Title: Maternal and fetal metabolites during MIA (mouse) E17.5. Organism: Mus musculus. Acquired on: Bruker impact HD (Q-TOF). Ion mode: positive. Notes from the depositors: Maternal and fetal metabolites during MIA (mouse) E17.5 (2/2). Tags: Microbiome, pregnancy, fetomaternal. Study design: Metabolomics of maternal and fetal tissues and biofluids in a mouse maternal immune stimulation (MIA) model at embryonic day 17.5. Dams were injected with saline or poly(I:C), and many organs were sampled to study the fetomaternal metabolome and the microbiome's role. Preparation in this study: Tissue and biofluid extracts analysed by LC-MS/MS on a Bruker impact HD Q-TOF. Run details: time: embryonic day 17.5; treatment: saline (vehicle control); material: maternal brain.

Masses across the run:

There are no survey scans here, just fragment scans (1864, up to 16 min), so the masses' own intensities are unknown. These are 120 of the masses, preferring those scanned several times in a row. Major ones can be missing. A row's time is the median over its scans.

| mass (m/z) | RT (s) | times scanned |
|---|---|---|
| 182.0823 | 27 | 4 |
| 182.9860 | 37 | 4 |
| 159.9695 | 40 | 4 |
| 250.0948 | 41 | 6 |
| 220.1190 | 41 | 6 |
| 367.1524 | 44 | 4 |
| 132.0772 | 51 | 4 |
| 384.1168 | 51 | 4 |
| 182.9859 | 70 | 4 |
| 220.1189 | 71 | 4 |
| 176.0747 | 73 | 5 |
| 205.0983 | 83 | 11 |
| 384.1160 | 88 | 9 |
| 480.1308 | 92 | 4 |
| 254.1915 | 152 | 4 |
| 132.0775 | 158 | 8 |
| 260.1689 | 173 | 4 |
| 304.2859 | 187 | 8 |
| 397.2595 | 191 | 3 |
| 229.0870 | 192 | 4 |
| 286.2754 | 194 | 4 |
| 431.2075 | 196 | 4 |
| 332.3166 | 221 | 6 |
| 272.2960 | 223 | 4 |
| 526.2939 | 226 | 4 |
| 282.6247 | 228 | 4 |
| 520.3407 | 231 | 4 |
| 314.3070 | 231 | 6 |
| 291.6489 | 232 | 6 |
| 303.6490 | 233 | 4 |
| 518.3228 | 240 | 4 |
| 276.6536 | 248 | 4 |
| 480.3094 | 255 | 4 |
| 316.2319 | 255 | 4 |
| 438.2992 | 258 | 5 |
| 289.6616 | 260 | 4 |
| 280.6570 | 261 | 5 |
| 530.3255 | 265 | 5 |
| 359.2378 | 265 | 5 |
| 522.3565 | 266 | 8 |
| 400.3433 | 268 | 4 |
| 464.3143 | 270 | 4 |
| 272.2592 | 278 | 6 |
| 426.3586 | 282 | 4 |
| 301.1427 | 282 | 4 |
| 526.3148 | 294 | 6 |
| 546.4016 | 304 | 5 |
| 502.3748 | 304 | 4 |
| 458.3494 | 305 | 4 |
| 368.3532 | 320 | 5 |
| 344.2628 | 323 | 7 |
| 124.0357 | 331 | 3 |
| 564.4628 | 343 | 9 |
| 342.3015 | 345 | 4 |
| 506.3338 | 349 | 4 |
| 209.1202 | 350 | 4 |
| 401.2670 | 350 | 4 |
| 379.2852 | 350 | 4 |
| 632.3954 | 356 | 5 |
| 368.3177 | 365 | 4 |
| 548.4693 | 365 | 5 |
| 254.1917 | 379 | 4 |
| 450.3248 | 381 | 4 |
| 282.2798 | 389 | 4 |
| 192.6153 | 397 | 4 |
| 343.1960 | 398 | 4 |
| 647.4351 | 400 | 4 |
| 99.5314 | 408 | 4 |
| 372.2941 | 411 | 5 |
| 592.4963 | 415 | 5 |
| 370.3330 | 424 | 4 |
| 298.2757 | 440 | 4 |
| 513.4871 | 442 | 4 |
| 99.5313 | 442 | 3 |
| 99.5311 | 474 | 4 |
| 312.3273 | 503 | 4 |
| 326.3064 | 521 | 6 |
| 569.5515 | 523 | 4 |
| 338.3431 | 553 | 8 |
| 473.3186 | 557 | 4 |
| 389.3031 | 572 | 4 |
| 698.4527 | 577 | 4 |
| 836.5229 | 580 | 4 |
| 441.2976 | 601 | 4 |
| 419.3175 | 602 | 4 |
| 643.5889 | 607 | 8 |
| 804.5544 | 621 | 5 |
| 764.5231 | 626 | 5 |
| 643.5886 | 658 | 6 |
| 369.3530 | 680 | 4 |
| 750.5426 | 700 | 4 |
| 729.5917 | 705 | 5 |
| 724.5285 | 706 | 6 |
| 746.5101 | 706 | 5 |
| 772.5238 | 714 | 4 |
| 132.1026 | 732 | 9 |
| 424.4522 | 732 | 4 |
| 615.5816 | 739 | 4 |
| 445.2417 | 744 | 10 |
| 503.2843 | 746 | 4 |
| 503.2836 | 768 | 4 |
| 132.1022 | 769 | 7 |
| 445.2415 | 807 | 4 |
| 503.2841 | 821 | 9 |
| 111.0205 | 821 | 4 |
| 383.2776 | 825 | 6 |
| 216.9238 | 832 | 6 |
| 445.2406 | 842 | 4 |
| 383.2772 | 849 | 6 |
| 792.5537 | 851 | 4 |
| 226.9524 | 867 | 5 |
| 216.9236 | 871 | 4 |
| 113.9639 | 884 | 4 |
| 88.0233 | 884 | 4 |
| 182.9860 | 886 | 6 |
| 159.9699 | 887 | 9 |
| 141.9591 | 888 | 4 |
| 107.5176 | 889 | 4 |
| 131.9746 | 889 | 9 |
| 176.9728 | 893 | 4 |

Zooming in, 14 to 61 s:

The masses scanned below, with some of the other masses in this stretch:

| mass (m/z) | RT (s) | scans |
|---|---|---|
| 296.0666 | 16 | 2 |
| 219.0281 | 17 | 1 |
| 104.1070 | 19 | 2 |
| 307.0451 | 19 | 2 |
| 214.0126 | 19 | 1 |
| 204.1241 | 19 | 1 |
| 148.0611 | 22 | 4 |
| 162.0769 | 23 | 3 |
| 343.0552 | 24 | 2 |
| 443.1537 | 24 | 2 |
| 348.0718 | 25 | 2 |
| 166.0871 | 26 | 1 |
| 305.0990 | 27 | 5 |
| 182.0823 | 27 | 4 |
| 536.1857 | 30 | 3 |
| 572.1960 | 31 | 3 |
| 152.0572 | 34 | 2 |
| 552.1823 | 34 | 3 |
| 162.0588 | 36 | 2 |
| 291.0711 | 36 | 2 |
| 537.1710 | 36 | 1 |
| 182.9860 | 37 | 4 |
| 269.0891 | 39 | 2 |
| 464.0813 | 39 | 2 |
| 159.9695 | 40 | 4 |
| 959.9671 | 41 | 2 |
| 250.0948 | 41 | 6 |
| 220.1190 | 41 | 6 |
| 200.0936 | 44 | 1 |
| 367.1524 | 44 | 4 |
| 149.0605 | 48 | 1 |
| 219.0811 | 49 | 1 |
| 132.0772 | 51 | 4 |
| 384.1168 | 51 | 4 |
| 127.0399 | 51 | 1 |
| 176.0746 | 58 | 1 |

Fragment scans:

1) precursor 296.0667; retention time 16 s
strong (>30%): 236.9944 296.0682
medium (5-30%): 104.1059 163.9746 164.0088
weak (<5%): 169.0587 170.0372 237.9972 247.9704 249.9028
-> Best ion formula, uncertain: C8H20KNO6P+. A better scan would help confirm this.

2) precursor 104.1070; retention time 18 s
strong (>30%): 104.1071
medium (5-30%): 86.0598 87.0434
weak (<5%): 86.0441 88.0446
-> Best ion formula, uncertain: C5H14NO+.

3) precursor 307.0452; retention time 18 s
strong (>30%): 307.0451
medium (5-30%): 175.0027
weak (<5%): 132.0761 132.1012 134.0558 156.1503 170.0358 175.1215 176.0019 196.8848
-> Neutral losses: C5H8O4 to 175.0027.

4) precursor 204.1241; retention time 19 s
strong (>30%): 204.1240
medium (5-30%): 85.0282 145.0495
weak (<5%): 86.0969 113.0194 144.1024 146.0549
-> The ion is C9H18NO4+. (p = 1.00). Likely class: Carboxylic acids and derivatives.
Fragment ions: 85.0282 = C4H5O2+ | 86.0969 = C5H12N+ | 144.1024 = C7H14NO2+ loss of C2H4O2 | 145.0495 = C6H9O4+ loss of C3H9N | 204.1240 = C9H18NO4+ precursor

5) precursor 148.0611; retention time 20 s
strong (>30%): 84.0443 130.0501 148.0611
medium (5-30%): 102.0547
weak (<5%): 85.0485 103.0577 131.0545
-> The ion is C5H10NO4+. (p = 1.00). Likely class: Carboxylic acids and derivatives.
Fragment ions: 84.0443 = C4H6NO+ loss of CH2O2 + H2O | 102.0547 = C4H8NO2+ loss of CH2O2 | 130.0501 = C5H8NO3+ loss of H2O | 148.0611 = C5H10NO4+ precursor

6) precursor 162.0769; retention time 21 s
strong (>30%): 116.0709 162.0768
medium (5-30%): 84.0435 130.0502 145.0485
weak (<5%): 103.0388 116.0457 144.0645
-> C6H12NO4+; most likely C6H11NO4 as [M+H]+. No structure assigned. (p = 0.93). Likely class: Carboxylic acids and derivatives. A better scan would help confirm this.
Fragment ions: 103.0388 = C4H7O3+ loss of C2H5NO | 116.0709 = C5H10NO2+ loss of CH2O2 | 130.0502 = C5H8NO3+ loss of CH4O | 162.0768 = C6H12NO4+ precursor
Ranked candidates for C6H11NO4 [M+H]+: 28% Glutamic acid gamma methyl ester, COC(=O)CCC(N)C(=O)O | 72% not listed

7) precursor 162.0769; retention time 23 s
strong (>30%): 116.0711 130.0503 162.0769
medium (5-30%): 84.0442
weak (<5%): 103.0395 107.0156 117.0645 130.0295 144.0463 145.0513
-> Likely Glutamic acid gamma methyl ester, COC(=O)CCC(N)C(=O)O (C6H11NO4, [M+H]+). (p = 0.80). Likely class: Carboxylic acids and derivatives. A better scan would help confirm this.
Fragment ions: 84.0442 = C4H6NO+ loss of C2H6O3 | 103.0395 = C4H7O3+ loss of C2H5NO | 116.0711 = C5H10NO2+ loss of CH2O2 | 130.0503 = C5H8NO3+ loss of CH4O | 162.0769 = C6H12NO4+ precursor
Ranked candidates for C6H11NO4 [M+H]+: 80% Glutamic acid gamma methyl ester, COC(=O)CCC(N)C(=O)O | 20% not listed

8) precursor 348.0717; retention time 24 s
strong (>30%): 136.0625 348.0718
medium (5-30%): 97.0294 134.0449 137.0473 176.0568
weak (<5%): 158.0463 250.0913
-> [M+H]+ of C10H14N5O7P: adenosine 5'-monophosphate, Nc1ncnc2c1ncn2C1OC(COP(=O)(O)O)C(O)C1O, or an isomer much like it. (p = 0.91). Likely class: Purine nucleotides.
Fragment ions: 97.0294 = C5H5O2+ | 134.0449 = C4H8NO4+ | 136.0625 = C5H6N5+ | 158.0463 = C7H4N5+ | 176.0568 = C7H6N5O+ | 348.0718 = C10H15N5O7P+ precursor
Ranked candidates for C10H14N5O7P [M+H]+: 37% adenosine 5'-monophosphate, Nc1ncnc2c1ncn2C1OC(COP(=O)(O)O)C(O)C1O | 6% 2'-Adenylic acid, Nc1ncnc2c1ncn2C1OC(CO)C(O)C1OP(=O)(O)O | 5% 3'-AMP, Nc1ncnc2c1ncn2C1OC(CO)C(OP(=O)(O)O)C1O | 4% Nc1ncnc2c1ncn2C1(O)OCC(OCP(=O)(O)O)C1O | 4% 7-(5-O-phosphono-ribofuranosyl)-7H-purin-2-amine, N=c1nc2ncn(C3OC(COP(=O)(O)O)C(O)C3O)c2c[nH]1 | 44% not listed

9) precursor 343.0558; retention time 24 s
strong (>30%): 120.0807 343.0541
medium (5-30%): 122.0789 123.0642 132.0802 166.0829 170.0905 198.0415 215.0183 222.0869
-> By mass alone: 132.0802 C9H10N+, 120.0807 C8H10N+.

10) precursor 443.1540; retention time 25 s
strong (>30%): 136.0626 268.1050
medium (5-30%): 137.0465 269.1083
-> Unassigned.

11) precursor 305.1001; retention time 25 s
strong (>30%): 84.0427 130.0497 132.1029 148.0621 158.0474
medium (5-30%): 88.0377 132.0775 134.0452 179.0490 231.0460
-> The ion is C11H17N2O8+. (p = 0.91).
Fragment ions: 130.0497 = C5H8NO3+ | 132.1029 = C6H14NO2+ | 134.0452 = C4H8NO4+ | 158.0474 = C9H6N2O+•

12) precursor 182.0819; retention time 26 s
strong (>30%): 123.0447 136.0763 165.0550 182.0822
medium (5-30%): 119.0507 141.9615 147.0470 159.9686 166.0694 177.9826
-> Tyrosine, NC(Cc1ccc(O)cc1)C(=O)O; C9H11NO3, [M+H]+. No standard was run. (p = 0.91). Likely class: Carboxylic acids and derivatives. A better scan would help confirm this.
Fragment ions: 123.0447 = C7H7O2+ loss of C2H5NO | 136.0763 = C8H10NO+ tyrosine immonium | 165.0550 = C9H9O3+ loss of NH3 | 182.0822 = C9H12NO3+ precursor
Ranked candidates for C9H11NO3 [M+H]+: 91% Tyrosine, NC(Cc1ccc(O)cc1)C(=O)O | 9% not listed

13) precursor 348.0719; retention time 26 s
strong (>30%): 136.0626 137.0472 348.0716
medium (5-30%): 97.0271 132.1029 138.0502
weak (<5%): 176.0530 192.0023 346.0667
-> [M+H]+ of C10H14N5O7P: adenosine 5'-monophosphate, Nc1ncnc2c1ncn2C1OC(COP(=O)(O)O)C(O)C1O, or an isomer much like it. (p = 0.96).
Fragment ions: 136.0626 = C5H6N5+ | 348.0716 = C10H15N5O7P+ precursor
Ranked candidates for C10H14N5O7P [M+H]+: 48% adenosine 5'-monophosphate, Nc1ncnc2c1ncn2C1OC(COP(=O)(O)O)C(O)C1O | 11% 2'-Adenylic acid, Nc1ncnc2c1ncn2C1OC(CO)C(O)C1OP(=O)(O)O | 11% 7-(5-O-phosphono-ribofuranosyl)-7H-purin-2-amine, N=c1nc2ncn(C3OC(COP(=O)(O)O)C(O)C3O)c2c[nH]1 | 7% 3'-AMP, Nc1ncnc2c1ncn2C1OC(CO)C(OP(=O)(O)O)C1O | 4% Nc1ncnc2c1ncn2C1(O)OCC(OCP(=O)(O)O)C1O | 19% not listed

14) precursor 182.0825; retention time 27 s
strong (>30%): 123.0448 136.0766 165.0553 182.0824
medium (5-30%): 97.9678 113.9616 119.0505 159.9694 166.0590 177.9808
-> Tyrosine, NC(Cc1ccc(O)cc1)C(=O)O; C9H11NO3, [M+H]+. No standard was run. (p = 0.91). Likely class: Carboxylic acids and derivatives. A better scan would help confirm this.
Fragment ions: 123.0448 = C7H7O2+ loss of C2H5NO | 136.0766 = C8H10NO+ tyrosine immonium | 165.0553 = C9H9O3+ loss of NH3 | 182.0824 = C9H12NO3+ precursor
Ranked candidates for C9H11NO3 [M+H]+: 91% Tyrosine, NC(Cc1ccc(O)cc1)C(=O)O | 9% not listed

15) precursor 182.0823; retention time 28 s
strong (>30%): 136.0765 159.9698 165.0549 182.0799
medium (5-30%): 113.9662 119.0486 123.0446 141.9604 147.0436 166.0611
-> Neutral losses: NH3 to 165.0549, CH2O2 to 136.0765. By mass alone: 136.0765 C8H10NO+, 123.0446 C7H7O2+.

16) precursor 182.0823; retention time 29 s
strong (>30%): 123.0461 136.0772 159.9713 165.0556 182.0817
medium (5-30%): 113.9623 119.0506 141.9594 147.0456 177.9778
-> Best ion formula, uncertain: C9H12NO3+. A better scan would help confirm this.

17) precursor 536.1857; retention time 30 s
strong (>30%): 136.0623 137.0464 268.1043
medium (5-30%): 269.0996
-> No annotation.

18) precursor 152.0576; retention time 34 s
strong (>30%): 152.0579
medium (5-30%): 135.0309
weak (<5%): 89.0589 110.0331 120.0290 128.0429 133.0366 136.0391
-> Best ion formula, uncertain: C5H6N5O+. A better scan would help confirm this. (p = 0.75).
Fragment ions: 135.0309 = C5H3N4O+ loss of NH3 | 136.0391 = C5H4N4O+• | 152.0579 = C5H6N5O+ precursor

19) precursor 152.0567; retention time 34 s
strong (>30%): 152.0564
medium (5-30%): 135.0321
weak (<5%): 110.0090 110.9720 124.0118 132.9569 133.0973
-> Best ion formula, uncertain: C5H6N5O+. A better scan would help confirm this.

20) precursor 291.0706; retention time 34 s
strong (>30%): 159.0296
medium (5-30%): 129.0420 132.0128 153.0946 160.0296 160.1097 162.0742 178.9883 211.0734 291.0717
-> Likely Inosine, O=c1nc[nH]c2c1ncn2C1OC(CO)C(O)C1O (C10H12N4O5, [M+Na]+). (p = 0.85). Likely class: Purine nucleosides. Another ion of the same compound would help confirm this.
Fragment ions: 129.0420 = C6H6N2Na+ | 291.0717 = C10H12N4NaO5+ precursor

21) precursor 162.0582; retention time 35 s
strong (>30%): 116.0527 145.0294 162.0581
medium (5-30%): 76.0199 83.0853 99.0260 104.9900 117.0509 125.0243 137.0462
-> The ion is C6H12NO2S+. A better scan would help confirm this.

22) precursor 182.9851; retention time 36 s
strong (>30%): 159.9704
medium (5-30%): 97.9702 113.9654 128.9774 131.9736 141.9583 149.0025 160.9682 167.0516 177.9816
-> Reads as inorganic or metal-containing ion. (p = 0.80)

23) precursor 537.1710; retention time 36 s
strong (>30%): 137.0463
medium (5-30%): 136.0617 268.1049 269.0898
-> Appears at about the same time as scan 20, and the two masses fit one molecule, C10H12N4O5, as [M+Na]+ there and [2M+H]+ here. The ion is then C20H25N8O10+.
Fragment ions: 136.0617 = C5H6N5+ | 137.0463 = C5H5N4O+ | 268.1049 = C10H14N5O4+

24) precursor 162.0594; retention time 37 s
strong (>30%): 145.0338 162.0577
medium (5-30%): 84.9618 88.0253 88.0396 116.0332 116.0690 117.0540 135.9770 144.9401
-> Best ion formula, uncertain: C6H12NO2S+. A better scan would help confirm this.

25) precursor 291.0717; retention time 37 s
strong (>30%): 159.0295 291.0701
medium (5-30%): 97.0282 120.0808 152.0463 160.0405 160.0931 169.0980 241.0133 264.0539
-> Likely Inosine, O=c1nc[nH]c2c1ncn2C1OC(CO)C(O)C1O (C10H12N4O5, [M+Na]+). (p = 0.84). Likely class: Purine nucleosides. Another ion of the same compound would help confirm this.
Fragment ions: 97.0282 = C5H5O2+ | 120.0808 = C8H10N+ | 160.0405 = C9H6NO2+ | 291.0701 = C10H12N4NaO5+ precursor

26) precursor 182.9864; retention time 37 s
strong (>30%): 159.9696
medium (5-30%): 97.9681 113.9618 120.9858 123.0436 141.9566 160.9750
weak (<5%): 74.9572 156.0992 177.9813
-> Reads as inorganic or metal-containing ion. (p = 0.80)

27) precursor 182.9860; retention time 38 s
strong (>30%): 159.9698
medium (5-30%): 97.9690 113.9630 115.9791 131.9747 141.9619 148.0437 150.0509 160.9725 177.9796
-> Reads as inorganic or metal-containing ion. (p = 0.80)

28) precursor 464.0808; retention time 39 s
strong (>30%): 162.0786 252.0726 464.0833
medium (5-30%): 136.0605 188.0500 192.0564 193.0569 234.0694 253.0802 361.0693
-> [M+H]+ of C14H18N5O11P; best candidate, uncertain: N(6)-(1,2-dicarboxyethyl)-AMP, O=C(O)CC(Nc1ncnc2c1ncn2C1OC(COP(=O)(O)O)C(O)C1O)C(=O)O. (p = 0.52).
Fragment ions: 136.0605 = C4H10NO4+ | 193.0569 = C4H9N4O5+ | 464.0833 = C14H19N5O11P+ precursor
Ranked candidates for C14H18N5O11P [M+H]+: 52% N(6)-(1,2-dicarboxyethyl)-AMP, O=C(O)CC(Nc1ncnc2c1ncn2C1OC(COP(=O)(O)O)C(O)C1O)C(=O)O | 48% not listed

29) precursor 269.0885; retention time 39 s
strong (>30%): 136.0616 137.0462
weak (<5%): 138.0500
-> Appears at about the same time as scan 20, and the two masses fit one molecule, C10H12N4O5, as [M+Na]+ there and [M+H]+ here. Inosine, O=c1nc[nH]c2c1ncn2C1OC(CO)C(O)C1O; C10H12N4O5, [M+H]+. No standard was run. (p = 0.91). Likely class: Purine nucleosides.
Fragment ions: 136.0616 = C4H10NO4+ | 137.0462 = C5H5N4O+ (*n1cnc2c(=O)nc[nH]c21)
Ranked candidates for C10H12N4O5 [M+H]+: 91% Inosine, O=c1nc[nH]c2c1ncn2C1OC(CO)C(O)C1O | 9% not listed

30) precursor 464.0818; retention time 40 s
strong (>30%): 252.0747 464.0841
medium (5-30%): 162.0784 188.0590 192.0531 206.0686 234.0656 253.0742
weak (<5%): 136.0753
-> Tentative: 2-[[9-[(2S,3S,4R,5R)-3,4-dihydroxy-5-(phosphonooxymethyl)oxolan-2-yl]purin-6-yl]amino]butanedioic acid (C14H18N5O11P, [M+H]+), O=C(O)CC(Nc1ncnc2c1ncn2C1OC(COP(=O)(O)O)C(O)C1O)C(=O)O, or a close isomer. Belongs to Nucleosides, nucleotides, and analogues > Purine nucleotides.
Fragment ions: 192.0531 = C5H11N3O3P+ | 252.0747 = C7H15N3O5P+ | 253.0742 = C11H14N2O3P+ | 464.0841 = C14H19N5O11P+ precursor

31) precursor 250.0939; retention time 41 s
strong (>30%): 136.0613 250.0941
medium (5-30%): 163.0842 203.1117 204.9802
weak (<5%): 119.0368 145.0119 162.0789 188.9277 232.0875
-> The ion is C10H12N5O3+. Another ion of the same compound would help confirm this. (p = 0.95).
Fragment ions: 136.0613 = C5H6N5+ | 250.0941 = C10H12N5O3+ precursor

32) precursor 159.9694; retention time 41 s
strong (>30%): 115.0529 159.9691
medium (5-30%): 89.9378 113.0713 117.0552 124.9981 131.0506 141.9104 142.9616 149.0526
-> Best ion formula, uncertain: C4H2NO4S+. A better scan would help confirm this.

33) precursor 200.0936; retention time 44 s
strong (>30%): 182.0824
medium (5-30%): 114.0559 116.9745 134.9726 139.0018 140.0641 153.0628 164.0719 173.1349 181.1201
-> Neutral losses: H2O to 182.0824, 2 H2O to 164.0719. By mass alone: 114.0559 C5H8NO2+.

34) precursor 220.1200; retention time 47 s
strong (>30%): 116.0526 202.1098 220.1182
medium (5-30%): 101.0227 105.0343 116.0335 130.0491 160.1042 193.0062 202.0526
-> Best ion formula, uncertain: C9H18NO5+. A better scan would help confirm this.

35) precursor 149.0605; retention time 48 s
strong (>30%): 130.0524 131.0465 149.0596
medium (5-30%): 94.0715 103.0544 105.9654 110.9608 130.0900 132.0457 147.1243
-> The ion is C9H9O2+.

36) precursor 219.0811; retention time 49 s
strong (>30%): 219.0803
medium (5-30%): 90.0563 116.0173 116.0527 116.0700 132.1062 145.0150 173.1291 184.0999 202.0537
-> Best ion formula, uncertain: C8H15N2O3S+. A better scan would help confirm this.

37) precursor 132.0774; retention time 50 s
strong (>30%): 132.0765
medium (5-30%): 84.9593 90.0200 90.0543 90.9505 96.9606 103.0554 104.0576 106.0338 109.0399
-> Best ion formula, uncertain: C4H10N3O2+. The call may need more than this one scan.

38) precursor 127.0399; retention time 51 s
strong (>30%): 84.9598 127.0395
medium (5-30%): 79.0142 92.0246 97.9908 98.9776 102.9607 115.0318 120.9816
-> Best ion formula, uncertain: C6H7O3+. A better scan would help confirm this.

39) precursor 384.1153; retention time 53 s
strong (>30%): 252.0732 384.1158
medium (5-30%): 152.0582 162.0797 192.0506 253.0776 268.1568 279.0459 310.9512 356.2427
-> [M+H]+ of C14H17N5O8; best candidate, uncertain: S-N6-succinyladenosine, O=C(O)CC(Nc1ncnc2c1ncn2C1OC(CO)C(O)C1O)C(=O)O. (p = 0.51). Likely class: Purine nucleosides.
Fragment ions: 152.0582 = C7H8N2O2+• | 162.0797 = C9H10N2O+• | 192.0506 = C6H10NO6+ | 252.0732 = C9H10N5O4+ | 384.1158 = C14H18N5O8+ precursor
Ranked candidates for C14H17N5O8 [M+H]+: 51% S-N6-succinyladenosine, O=C(O)CC(Nc1ncnc2c1ncn2C1OC(CO)C(O)C1O)C(=O)O | 49% not listed

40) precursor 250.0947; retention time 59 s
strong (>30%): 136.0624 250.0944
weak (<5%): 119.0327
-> C10H12N5O3+; most likely C10H11N5O3 as [M+H]+. No structure assigned. A better scan would help confirm this. (p = 0.72).
Fragment ions: 136.0624 = C5H6N5+ | 250.0944 = C10H12N5O3+ precursor

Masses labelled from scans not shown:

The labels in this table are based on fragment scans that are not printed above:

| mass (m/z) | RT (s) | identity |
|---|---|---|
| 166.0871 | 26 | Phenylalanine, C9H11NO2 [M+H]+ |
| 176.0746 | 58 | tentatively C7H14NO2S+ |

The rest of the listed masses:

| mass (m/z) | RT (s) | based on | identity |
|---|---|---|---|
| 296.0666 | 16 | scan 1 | tentatively C8H20KNO6P+ |
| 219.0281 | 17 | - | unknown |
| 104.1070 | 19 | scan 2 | tentatively C5H14NO+ |
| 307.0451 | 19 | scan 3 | unknown |
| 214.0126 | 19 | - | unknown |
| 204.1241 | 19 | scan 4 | C9H18NO4+ |
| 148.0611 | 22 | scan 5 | C5H10NO4+ |
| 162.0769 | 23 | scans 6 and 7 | likely Glutamic acid gamma methyl ester, C6H11NO4 [M+H]+ |
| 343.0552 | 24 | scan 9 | unknown |
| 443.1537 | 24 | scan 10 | unknown |
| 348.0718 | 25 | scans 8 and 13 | adenosine 5'-monophosphate or an isomer, C10H14N5O7P [M+H]+ |
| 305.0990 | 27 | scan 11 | C11H17N2O8+ |
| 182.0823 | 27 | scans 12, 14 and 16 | likely Tyrosine, C9H11NO3 [M+H]+ |
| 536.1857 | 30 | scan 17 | unknown |
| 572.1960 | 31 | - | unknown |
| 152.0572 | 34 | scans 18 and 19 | tentatively C5H6N5O+ |
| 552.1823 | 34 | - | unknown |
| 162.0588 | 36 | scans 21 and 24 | probably C6H12NO2S+ |
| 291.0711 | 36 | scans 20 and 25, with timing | probably [M+Na]+ of the molecule that gives 269.0891 (Inosine) |
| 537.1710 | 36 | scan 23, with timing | probably [2M+H]+ of the molecule that gives 269.0891 (Inosine) |
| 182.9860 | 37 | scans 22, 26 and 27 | probably an inorganic or metal-containing ion |
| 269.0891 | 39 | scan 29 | Inosine, C10H12N4O5 [M+H]+ |
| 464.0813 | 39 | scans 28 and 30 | tentatively N(6)-(1,2-dicarboxyethyl)-AMP, C14H18N5O11P [M+H]+ |
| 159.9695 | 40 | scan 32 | tentatively C4H2NO4S+ |
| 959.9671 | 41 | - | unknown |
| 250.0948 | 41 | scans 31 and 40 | probably C10H11N5O3 [M+H]+ |
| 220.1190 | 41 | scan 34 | tentatively C9H18NO5+ |
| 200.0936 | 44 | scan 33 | unknown |
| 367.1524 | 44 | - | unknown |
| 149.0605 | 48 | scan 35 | probably C9H9O2+ |
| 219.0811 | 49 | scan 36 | tentatively C8H15N2O3S+ |
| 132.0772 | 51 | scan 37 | tentatively C4H10N3O2+ |
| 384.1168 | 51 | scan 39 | tentatively S-N6-succinyladenosine, C14H17N5O8 [M+H]+ |
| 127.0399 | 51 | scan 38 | tentatively C6H7O3+ |

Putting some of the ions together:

- At 39 s, 3 masses probably come from one molecule, Inosine (C10H12N4O5): 269.0891 [M+H]+, 291.0711 [M+Na]+ and 537.1710 [2M+H]+.